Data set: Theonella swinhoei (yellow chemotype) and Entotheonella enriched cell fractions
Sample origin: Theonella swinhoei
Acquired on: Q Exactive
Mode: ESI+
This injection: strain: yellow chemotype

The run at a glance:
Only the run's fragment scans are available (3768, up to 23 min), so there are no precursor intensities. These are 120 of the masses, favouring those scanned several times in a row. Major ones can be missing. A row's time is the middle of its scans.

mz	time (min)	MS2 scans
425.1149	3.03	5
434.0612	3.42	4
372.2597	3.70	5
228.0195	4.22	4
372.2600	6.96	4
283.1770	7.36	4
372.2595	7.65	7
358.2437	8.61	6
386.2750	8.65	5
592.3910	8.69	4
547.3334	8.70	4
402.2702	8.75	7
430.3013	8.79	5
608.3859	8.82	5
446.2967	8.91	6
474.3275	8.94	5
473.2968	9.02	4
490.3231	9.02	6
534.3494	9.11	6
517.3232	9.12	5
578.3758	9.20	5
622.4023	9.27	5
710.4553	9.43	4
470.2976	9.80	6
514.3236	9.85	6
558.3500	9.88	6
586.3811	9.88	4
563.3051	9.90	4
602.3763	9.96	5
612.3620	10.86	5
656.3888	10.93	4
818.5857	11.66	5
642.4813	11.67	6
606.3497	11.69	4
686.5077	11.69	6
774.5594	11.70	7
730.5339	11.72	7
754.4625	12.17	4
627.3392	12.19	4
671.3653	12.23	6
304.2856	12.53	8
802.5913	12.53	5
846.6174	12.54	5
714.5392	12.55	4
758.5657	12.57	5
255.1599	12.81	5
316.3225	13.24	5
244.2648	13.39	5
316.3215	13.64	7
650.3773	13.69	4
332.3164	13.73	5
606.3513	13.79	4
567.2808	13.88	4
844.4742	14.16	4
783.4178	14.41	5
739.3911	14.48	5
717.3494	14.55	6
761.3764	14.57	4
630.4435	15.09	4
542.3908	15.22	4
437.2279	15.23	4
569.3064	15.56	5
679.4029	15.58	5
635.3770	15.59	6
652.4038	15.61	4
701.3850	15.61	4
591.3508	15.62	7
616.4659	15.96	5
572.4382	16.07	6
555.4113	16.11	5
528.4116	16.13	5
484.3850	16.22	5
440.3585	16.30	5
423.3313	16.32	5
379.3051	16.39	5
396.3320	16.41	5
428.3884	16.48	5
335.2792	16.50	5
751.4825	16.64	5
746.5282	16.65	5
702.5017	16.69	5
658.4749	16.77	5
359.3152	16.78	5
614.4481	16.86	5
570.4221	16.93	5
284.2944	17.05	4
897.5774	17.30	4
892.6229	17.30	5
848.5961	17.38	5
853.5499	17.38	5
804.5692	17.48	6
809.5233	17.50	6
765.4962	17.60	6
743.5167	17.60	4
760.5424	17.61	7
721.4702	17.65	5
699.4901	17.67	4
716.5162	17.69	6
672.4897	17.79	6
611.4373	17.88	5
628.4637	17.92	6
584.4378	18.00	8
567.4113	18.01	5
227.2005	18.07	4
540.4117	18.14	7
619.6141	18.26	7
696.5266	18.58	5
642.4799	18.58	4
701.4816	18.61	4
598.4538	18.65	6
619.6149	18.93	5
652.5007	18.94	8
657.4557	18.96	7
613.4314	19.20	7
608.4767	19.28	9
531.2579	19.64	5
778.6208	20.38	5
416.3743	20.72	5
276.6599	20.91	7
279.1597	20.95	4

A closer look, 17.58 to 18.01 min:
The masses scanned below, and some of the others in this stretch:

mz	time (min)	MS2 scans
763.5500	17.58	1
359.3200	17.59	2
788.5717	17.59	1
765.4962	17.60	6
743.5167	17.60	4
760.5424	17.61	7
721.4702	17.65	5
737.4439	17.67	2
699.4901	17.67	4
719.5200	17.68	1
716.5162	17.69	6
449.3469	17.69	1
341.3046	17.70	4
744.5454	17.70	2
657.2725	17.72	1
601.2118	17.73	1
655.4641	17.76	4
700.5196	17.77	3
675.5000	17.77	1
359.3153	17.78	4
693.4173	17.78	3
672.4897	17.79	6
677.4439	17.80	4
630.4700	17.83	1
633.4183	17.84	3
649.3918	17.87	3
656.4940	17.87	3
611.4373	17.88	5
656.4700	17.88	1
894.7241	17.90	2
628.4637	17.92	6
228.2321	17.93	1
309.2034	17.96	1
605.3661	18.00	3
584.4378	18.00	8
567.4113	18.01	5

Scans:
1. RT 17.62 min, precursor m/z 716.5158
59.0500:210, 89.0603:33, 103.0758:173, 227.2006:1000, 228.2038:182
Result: [M+NH4]+ of C35H70O13; a weak lead is CCCCCCCCCCCC(=O)OCCOCCOCCOCCOCCOCCOCCOCCOCCOCCOCCOC or something close to it.
Fragment ions: 59.0500: C3H7O+ | 103.0758: C5H11O2+ | 227.2006: C14H27O2+

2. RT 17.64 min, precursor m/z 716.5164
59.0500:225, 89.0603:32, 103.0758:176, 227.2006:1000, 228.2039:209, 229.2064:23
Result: [M+NH4]+ of C35H70O13; a weak lead is CCCCCCCCCCCC(=O)OCCOCCOCCOCCOCCOCCOCCOCCOCCOCCOCCOC or something close to it.
Fragment ions: 59.0500: C3H7O+ | 103.0758: C5H11O2+ | 227.2006: C14H27O2+

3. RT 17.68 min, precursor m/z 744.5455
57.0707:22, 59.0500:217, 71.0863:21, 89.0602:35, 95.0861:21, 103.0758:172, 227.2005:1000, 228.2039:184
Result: Fragments with one fitting formula: 103.0758 C5H11O2+, 59.0500 C3H7O+. Tentative formulas, best first: C44H74NO8+, score 0.13. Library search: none.

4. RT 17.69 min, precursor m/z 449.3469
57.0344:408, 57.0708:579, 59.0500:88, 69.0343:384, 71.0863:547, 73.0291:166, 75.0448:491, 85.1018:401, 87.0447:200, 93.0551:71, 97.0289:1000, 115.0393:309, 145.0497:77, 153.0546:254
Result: Tentative formulas, best first: C24H49O7+, score 0.78. The first would be C24H48O7 as [M+H]+. If C24H49O7+: peaks explained: 153.0546 C8H9O3+, 145.0497 C6H9O4+, 115.0393 C5H7O3+, 97.0289 C5H5O2+, 93.0551 C3H9O3+, 87.0447 C4H7O2+, 85.1018 C6H13+, 75.0448 C3H7O2+, 73.0291 C3H5O2+, 71.0863 C5H11+, 69.0343 C4H5O+, 59.0500 C3H7O+, 57.0708 C4H9+, 57.0344 C3H5O+. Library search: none.

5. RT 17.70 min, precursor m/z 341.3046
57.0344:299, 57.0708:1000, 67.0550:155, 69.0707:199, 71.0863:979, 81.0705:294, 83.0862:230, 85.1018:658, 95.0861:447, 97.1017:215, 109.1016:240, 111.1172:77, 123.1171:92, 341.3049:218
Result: [M+H-H2O]+ of MG 18:0, C21H42O4.
Fragment ions: 57.0344: C3H5O+ | 57.0708: C4H9+ | 67.0550: C5H7+ | 69.0707: C5H9+ | 71.0863: C5H11+ | 81.0705: C6H9+ | 83.0862: C6H11+ | 85.1018: C6H13+ | 95.0861: C7H11+ | 97.1017: C7H13+ | 109.1016: C8H13+ | 111.1172: C8H15+ | 123.1171: C9H15+ | 341.3049: C21H41O3+ (precursor)

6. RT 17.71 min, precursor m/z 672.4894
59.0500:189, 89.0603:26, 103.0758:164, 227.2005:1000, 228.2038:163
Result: Ion C33H70NO12+, likely [M+NH4]+ of C33H66O12; structure open. Class: Fatty Acyls.
Possible structures for C33H66O12 [M+NH4]+ (probability): CCCCCCCCCCCC(=O)OCCOCCOCCOCCOCCOCCOCCOCCOCCOCCOC, p=61% | none of these, p=39%
Fragment ions: 59.0500: C3H7O+ | 103.0758: C5H11O2+ | 227.2005: C14H27O2+

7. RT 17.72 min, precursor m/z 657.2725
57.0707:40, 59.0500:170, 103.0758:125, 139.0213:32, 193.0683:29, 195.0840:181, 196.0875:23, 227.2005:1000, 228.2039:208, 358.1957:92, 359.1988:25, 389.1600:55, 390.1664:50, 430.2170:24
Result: Fragments with one fitting formula: 103.0758 C5H11O2+, 59.0500 C3H7O+. No confident formula. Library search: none.

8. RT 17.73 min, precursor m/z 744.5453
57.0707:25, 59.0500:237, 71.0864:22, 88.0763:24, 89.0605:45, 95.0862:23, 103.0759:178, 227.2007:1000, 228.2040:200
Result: Fragments with one fitting formula: 103.0759 C5H11O2+, 59.0500 C3H7O+. Tentative formulas, best first: C44H74NO8+, score 0.13. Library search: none.

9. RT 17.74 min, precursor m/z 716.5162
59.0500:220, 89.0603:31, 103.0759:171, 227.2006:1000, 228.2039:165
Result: [M+NH4]+ of C35H70O13; a weak lead is CCCCCCCCCCCC(=O)OCCOCCOCCOCCOCCOCCOCCOCCOCCOCCOCCOC or something close to it.
Fragment ions: 59.0500: C3H7O+ | 103.0759: C5H11O2+ | 227.2006: C14H27O2+

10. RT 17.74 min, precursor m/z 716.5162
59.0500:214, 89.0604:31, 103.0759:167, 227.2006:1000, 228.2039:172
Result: [M+NH4]+ of C35H70O13; a weak lead is CCCCCCCCCCCC(=O)OCCOCCOCCOCCOCCOCCOCCOCCOCCOCCOCCOC or something close to it.
Fragment ions: 59.0500: C3H7O+ | 103.0759: C5H11O2+ | 227.2006: C14H27O2+

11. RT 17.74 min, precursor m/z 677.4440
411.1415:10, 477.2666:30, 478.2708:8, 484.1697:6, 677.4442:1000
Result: Comes out with scan 6, and the two masses fit one molecule, C33H66O12, as [M+NH4]+ there and [M+Na]+ here. [M+Na]+ of C33H66O12; a weak lead is CCCCCCCCCCCC(=O)OCCOCCOCCOCCOCCOCCOCCOCCOCCOCCOC or something close to it. This ion alone may not settle the call.
Fragment ions: 477.2666: C21H42NaO10+ | 677.4442: C33H66NaO12+ (precursor)

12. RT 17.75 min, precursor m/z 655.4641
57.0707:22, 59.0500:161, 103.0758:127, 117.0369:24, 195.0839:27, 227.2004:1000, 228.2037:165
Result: Comes out with scan 11, and together they fit one molecule, C33H66O12, as [M+Na]+ there and [M+H]+ here. [M+H]+ of C33H66O12; a weak lead is CCCCCCCCCCCC(=O)OCCOCCOCCOCCOCCOCCOCCOCCOCCOCCOC or something close to it.
Fragment ions: 59.0500: C3H7O+ | 103.0758: C5H11O2+ | 227.2004: C14H27O2+

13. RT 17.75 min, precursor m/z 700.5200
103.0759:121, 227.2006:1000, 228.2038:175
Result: Fragments with one fitting formula: 103.0759 C5H11O2+. Tentative formulas, best first: C35H74NO12+, score 0.15. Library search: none.

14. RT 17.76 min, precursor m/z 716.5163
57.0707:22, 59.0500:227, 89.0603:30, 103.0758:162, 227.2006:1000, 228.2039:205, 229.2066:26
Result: [M+NH4]+ of C35H70O13; a weak lead is CCCCCCCCCCCC(=O)OCCOCCOCCOCCOCCOCCOCCOCCOCCOCCOCCOC or something close to it.
Fragment ions: 59.0500: C3H7O+ | 103.0758: C5H11O2+ | 227.2006: C14H27O2+

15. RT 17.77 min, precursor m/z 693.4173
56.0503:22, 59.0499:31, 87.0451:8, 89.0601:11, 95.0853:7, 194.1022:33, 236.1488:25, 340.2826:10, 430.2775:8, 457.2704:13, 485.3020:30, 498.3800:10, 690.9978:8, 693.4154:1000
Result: Comes out with scan 11, and together they fit one molecule, C33H66O12, as [M+Na]+ there and [M+K]+ here. Without that clue: Fragments with one fitting formula: 95.0853 C7H11+, 89.0601 C4H9O2+, 87.0451 C4H7O2+, 59.0499 C3H7O+, 56.0503 C3H6N+. No confident formula. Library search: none.

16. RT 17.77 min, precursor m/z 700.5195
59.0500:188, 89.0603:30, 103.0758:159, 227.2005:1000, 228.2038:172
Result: Fragments with one fitting formula: 103.0758 C5H11O2+, 59.0500 C3H7O+. No confident formula. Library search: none.

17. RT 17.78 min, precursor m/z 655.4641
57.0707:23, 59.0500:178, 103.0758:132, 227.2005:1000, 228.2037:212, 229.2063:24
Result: Appears at about the same time as scan 11, and together they fit one molecule, C33H66O12, as [M+Na]+ there and [M+H]+ here. [M+H]+ of C33H66O12; a weak lead is CCCCCCCCCCCC(=O)OCCOCCOCCOCCOCCOCCOCCOCCOCCOCCOC or something close to it.
Fragment ions: 59.0500: C3H7O+ | 103.0758: C5H11O2+ | 227.2005: C14H27O2+

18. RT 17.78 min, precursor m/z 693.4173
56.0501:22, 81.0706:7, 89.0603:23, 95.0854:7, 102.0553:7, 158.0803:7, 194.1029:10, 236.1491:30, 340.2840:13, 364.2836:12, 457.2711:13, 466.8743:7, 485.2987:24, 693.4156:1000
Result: Elutes with scan 11, and together they fit one molecule, C33H66O12, as [M+Na]+ there and [M+K]+ here. From this scan alone: Fragments with one fitting formula: 102.0553 C4H8NO2+, 95.0854 C7H11+, 89.0603 C4H9O2+, 81.0706 C6H9+, 56.0501 C3H6N+. No confident formula. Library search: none.

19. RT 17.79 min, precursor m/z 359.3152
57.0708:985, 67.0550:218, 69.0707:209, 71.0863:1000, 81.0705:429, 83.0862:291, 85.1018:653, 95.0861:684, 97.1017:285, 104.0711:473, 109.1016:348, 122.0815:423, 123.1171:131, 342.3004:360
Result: Appears at about the same time as scan 5, and together they fit one molecule, C21H42O4, as [M+H-H2O]+ there and [M+H]+ here. C21H42O4, seen as [M+H]+: MG 18:0. Branching and the place of the chain on the backbone are not determined. (monoacylglycerol).
Fragment ions: 57.0708: C4H9+ | 67.0550: C5H7+ | 69.0707: C5H9+ | 71.0863: C5H11+ | 81.0705: C6H9+ | 83.0862: C6H11+ | 85.1018: C6H13+ | 95.0861: C7H11+ | 97.1017: C7H13+ | 109.1016: C8H13+ | 123.1171: C9H15+

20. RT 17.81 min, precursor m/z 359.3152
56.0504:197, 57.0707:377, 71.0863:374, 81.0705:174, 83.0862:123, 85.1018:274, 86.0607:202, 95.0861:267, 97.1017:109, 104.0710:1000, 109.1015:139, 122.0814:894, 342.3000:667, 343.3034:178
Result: Elutes with scan 5, and the two masses fit one molecule, C21H42O4, as [M+H-H2O]+ there and [M+H]+ here. That would make the ion C21H43O4+.

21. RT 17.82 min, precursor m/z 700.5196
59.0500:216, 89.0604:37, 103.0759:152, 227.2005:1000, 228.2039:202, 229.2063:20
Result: Fragments with one fitting formula: 103.0759 C5H11O2+, 59.0500 C3H7O+. No confident formula. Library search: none.

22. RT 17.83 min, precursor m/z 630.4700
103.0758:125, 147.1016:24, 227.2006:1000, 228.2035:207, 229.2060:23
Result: [M+NH4]+ of C31H62O11; a weak lead is CCCCCCCCCCCC(=O)OCCOCCOCCOCCOCCOCCOCCOCCOCCOC or something close to it. What was isolated is the M+2 isotope of that ion.

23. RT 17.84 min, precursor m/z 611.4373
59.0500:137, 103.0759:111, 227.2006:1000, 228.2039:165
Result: [M+H]+ of C31H62O11; probably CCCCCCCCCCCC(=O)OCCOCCOCCOCCOCCOCCOCCOCCOCCOC or a near isomer.
Fragment ions: 59.0500: C3H7O+ | 103.0759: C5H11O2+ | 227.2006: C14H27O2+

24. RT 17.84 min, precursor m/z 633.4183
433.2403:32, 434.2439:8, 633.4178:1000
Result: Comes out with scan 23, and the two masses fit one molecule, C31H62O11, as [M+H]+ there and [M+Na]+ here. [M+Na]+ of C31H62O11; a weak lead is CCCCCCCCCCCC(=O)OCCOCCOCCOCCOCCOCCOCCOCCOCCOC or something close to it. This ion alone may not settle the call.
Fragment ions: 433.2403: C19H38NaO9+ | 633.4178: C31H62NaO11+ (precursor)

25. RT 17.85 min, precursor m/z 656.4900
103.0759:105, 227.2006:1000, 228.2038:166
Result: Fragments with one fitting formula: 103.0759 C5H11O2+. Tentative formulas, best first: C37H70NO6S+, score 0.10. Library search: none.

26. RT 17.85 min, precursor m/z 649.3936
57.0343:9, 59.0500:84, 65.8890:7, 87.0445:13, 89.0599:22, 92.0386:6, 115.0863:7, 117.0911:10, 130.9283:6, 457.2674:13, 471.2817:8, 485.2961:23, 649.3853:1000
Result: Elutes with scan 23, and the two masses fit one molecule, C31H62O11, as [M+H]+ there and [M+K]+ here. From this scan alone: Fragments with one fitting formula: 115.0863 C5H11N2O+, 89.0599 C4H9O2+, 87.0445 C4H7O2+, 59.0500 C3H7O+, 57.0343 C3H5O+. No confident formula. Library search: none.

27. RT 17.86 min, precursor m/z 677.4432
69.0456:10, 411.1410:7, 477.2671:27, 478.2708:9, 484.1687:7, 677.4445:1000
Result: Appears at about the same time as scan 6, and the two masses fit one molecule, C33H66O12, as [M+NH4]+ there and [M+Na]+ here. So this ion is probably C33H66NaO12+.

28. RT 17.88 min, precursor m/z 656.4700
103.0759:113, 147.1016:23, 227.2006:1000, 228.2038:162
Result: Ion formula probably C33H67O12+. What was isolated is the M+1 isotope of that ion.

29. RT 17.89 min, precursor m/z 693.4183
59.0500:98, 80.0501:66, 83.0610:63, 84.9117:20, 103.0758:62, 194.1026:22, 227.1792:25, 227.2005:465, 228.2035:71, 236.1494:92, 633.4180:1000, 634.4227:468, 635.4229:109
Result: Comes out with scan 11, and the two masses fit one molecule, C33H66O12, as [M+Na]+ there and [M+K]+ here. The ion is then C33H66KO12+.

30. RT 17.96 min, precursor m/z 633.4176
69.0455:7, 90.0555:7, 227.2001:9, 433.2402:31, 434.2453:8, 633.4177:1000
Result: Elutes with scan 23, and the two masses fit one molecule, C31H62O11, as [M+H]+ there and [M+Na]+ here. [M+Na]+ of C31H62O11; a weak lead is CCCCCCCCCCCC(=O)OCCOCCOCCOCCOCCOCCOCCOCCOCCOC or something close to it. This ion alone may not settle the call.
Fragment ions: 433.2402: C19H38NaO9+ | 633.4177: C31H62NaO11+ (precursor)

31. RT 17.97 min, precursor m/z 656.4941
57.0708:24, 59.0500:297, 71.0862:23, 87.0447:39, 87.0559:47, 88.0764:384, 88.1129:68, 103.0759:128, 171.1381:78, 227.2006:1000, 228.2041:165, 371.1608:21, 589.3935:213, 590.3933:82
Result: The ion is C33H70NO11+.
Fragment ions: 59.0500: C3H7O+ | 103.0759: C5H11O2+ | 171.1381: C10H19O2+ | 227.2006: C14H27O2+

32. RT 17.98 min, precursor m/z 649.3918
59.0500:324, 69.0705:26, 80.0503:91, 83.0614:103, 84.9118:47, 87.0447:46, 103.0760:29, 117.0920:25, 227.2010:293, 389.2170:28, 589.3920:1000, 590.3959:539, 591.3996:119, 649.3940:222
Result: Comes out with scan 23, and together they fit one molecule, C31H62O11, as [M+H]+ there and [M+K]+ here. The ion is then C31H62KO11+.

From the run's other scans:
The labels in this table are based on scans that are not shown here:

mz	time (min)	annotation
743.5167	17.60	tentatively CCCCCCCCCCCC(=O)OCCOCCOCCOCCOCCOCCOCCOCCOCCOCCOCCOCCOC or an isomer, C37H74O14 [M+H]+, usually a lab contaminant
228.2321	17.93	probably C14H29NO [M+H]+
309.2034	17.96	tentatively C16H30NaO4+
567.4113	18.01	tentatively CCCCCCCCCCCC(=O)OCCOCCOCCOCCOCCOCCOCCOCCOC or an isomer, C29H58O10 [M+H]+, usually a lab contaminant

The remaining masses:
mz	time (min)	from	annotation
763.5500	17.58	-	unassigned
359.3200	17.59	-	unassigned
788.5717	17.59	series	probably an ethoxylated polymer, one of a series with steps of C2H4O
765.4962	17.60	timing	probably [M+Na]+ of the molecule that gives 743.5167 (C37H74O14), usually a lab contaminant
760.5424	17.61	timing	probably [M+NH4]+ of the molecule that gives 743.5167 (C37H74O14), usually a lab contaminant
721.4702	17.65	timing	probably [M+Na]+ of the molecule that gives 716.5162 (C35H70O13), usually a lab contaminant
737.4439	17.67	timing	probably [M+K]+ of the molecule that gives 716.5162 (C35H70O13), usually a lab contaminant
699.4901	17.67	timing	probably [M+H]+ of the molecule that gives 716.5162 (C35H70O13), usually a lab contaminant
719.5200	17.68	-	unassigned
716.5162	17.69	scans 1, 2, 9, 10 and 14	tentatively CCCCCCCCCCCC(=O)OCCOCCOCCOCCOCCOCCOCCOCCOCCOCCOCCOC or an isomer, C35H70O13 [M+NH4]+, usually a lab contaminant
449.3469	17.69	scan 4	unassigned
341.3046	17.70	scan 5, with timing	probably [M+H-H2O]+ of the molecule that gives 359.3153 (putatively MG 18:0)
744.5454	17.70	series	probably an ethoxylated polymer, one of a series with steps of C2H4O
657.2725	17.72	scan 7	unassigned
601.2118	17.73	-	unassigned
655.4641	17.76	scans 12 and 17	tentatively CCCCCCCCCCCC(=O)OCCOCCOCCOCCOCCOCCOCCOCCOCCOCCOC or an isomer, C33H66O12 [M+H]+, usually a lab contaminant
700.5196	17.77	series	probably an ethoxylated polymer, one of a series with steps of C2H4O
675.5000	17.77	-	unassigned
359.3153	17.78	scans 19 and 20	putatively MG 18:0, C21H42O4 [M+H]+
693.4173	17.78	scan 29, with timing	probably [M+K]+ of the molecule that gives 655.4641 (C33H66O12), usually a lab contaminant
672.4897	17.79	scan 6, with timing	probably [M+NH4]+ of the molecule that gives 655.4641 (C33H66O12), usually a lab contaminant
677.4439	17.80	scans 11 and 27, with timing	probably [M+Na]+ of the molecule that gives 655.4641 (C33H66O12), usually a lab contaminant
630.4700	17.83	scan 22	perhaps an isotope peak of C31H66NO11+
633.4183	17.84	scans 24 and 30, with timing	probably [M+Na]+ of the molecule that gives 611.4373 (C31H62O11), usually a lab contaminant
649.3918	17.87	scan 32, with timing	probably [M+K]+ of the molecule that gives 611.4373 (C31H62O11), usually a lab contaminant
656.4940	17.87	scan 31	C33H70NO11+, in a PEG-type series, so probably a contaminant
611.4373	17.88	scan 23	likely CCCCCCCCCCCC(=O)OCCOCCOCCOCCOCCOCCOCCOCCOCCOC or an isomer, C31H62O11 [M+H]+, usually a lab contaminant
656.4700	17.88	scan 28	perhaps an isotope peak of C33H67O12+
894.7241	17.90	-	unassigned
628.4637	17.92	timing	probably [M+NH4]+ of the molecule that gives 611.4373 (C31H62O11), usually a lab contaminant
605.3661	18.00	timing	probably [M+K]+ of the molecule that gives 567.4113 (tentatively CCCCCCCCCCCC(=O)OCCOCCOCCOCCOCCOCCOCCOCCOC or an isomer), usually a lab contaminant
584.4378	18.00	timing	probably [M+NH4]+ of the molecule that gives 567.4113 (tentatively CCCCCCCCCCCC(=O)OCCOCCOCCOCCOCCOCCOCCOCCOC or an isomer), usually a lab contaminant

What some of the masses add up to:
- At 17.60 min, 3 masses probably come from one molecule, tentatively CCCCCCCCCCCC(=O)OCCOCCOCCOCCOCCOCCOCCOCCOCCOCCOCCOCCOC or an isomer (C37H74O14), usually a lab contaminant: 743.5167 [M+H]+, 765.4962 [M+Na]+ and 760.5424 [M+NH4]+.
- At 17.69 min, 4 masses probably come from one molecule, tentatively CCCCCCCCCCCC(=O)OCCOCCOCCOCCOCCOCCOCCOCCOCCOCCOCCOC or an isomer (C35H70O13), usually a lab contaminant: 716.5162 [M+NH4]+, 699.4901 [M+H]+, 721.4702 [M+Na]+ and 737.4439 [M+K]+.
- At 17.76 min, 4 masses probably come from one molecule, tentatively CCCCCCCCCCCC(=O)OCCOCCOCCOCCOCCOCCOCCOCCOCCOCCOC or an isomer (C33H66O12), usually a lab contaminant: 655.4641 [M+H]+, 677.4439 [M+Na]+, 672.4897 [M+NH4]+ and 693.4173 [M+K]+.
- At 17.78 min, 2 masses probably come from one molecule, putatively MG 18:0 (C21H42O4): 359.3153 [M+H]+ and 341.3046 [M+H-H2O]+.
- At 17.88 min, 4 masses probably come from one molecule, likely CCCCCCCCCCCC(=O)OCCOCCOCCOCCOCCOCCOCCOCCOCCOC or an isomer (C31H62O11), usually a lab contaminant: 611.4373 [M+H]+, 633.4183 [M+Na]+, 628.4637 [M+NH4]+ and 649.3918 [M+K]+.
- At 18.01 min, 3 masses probably come from one molecule, tentatively CCCCCCCCCCCC(=O)OCCOCCOCCOCCOCCOCCOCCOCCOC or an isomer (C29H58O10), usually a lab contaminant: 567.4113 [M+H]+, 584.4378 [M+NH4]+ and 605.3661 [M+K]+.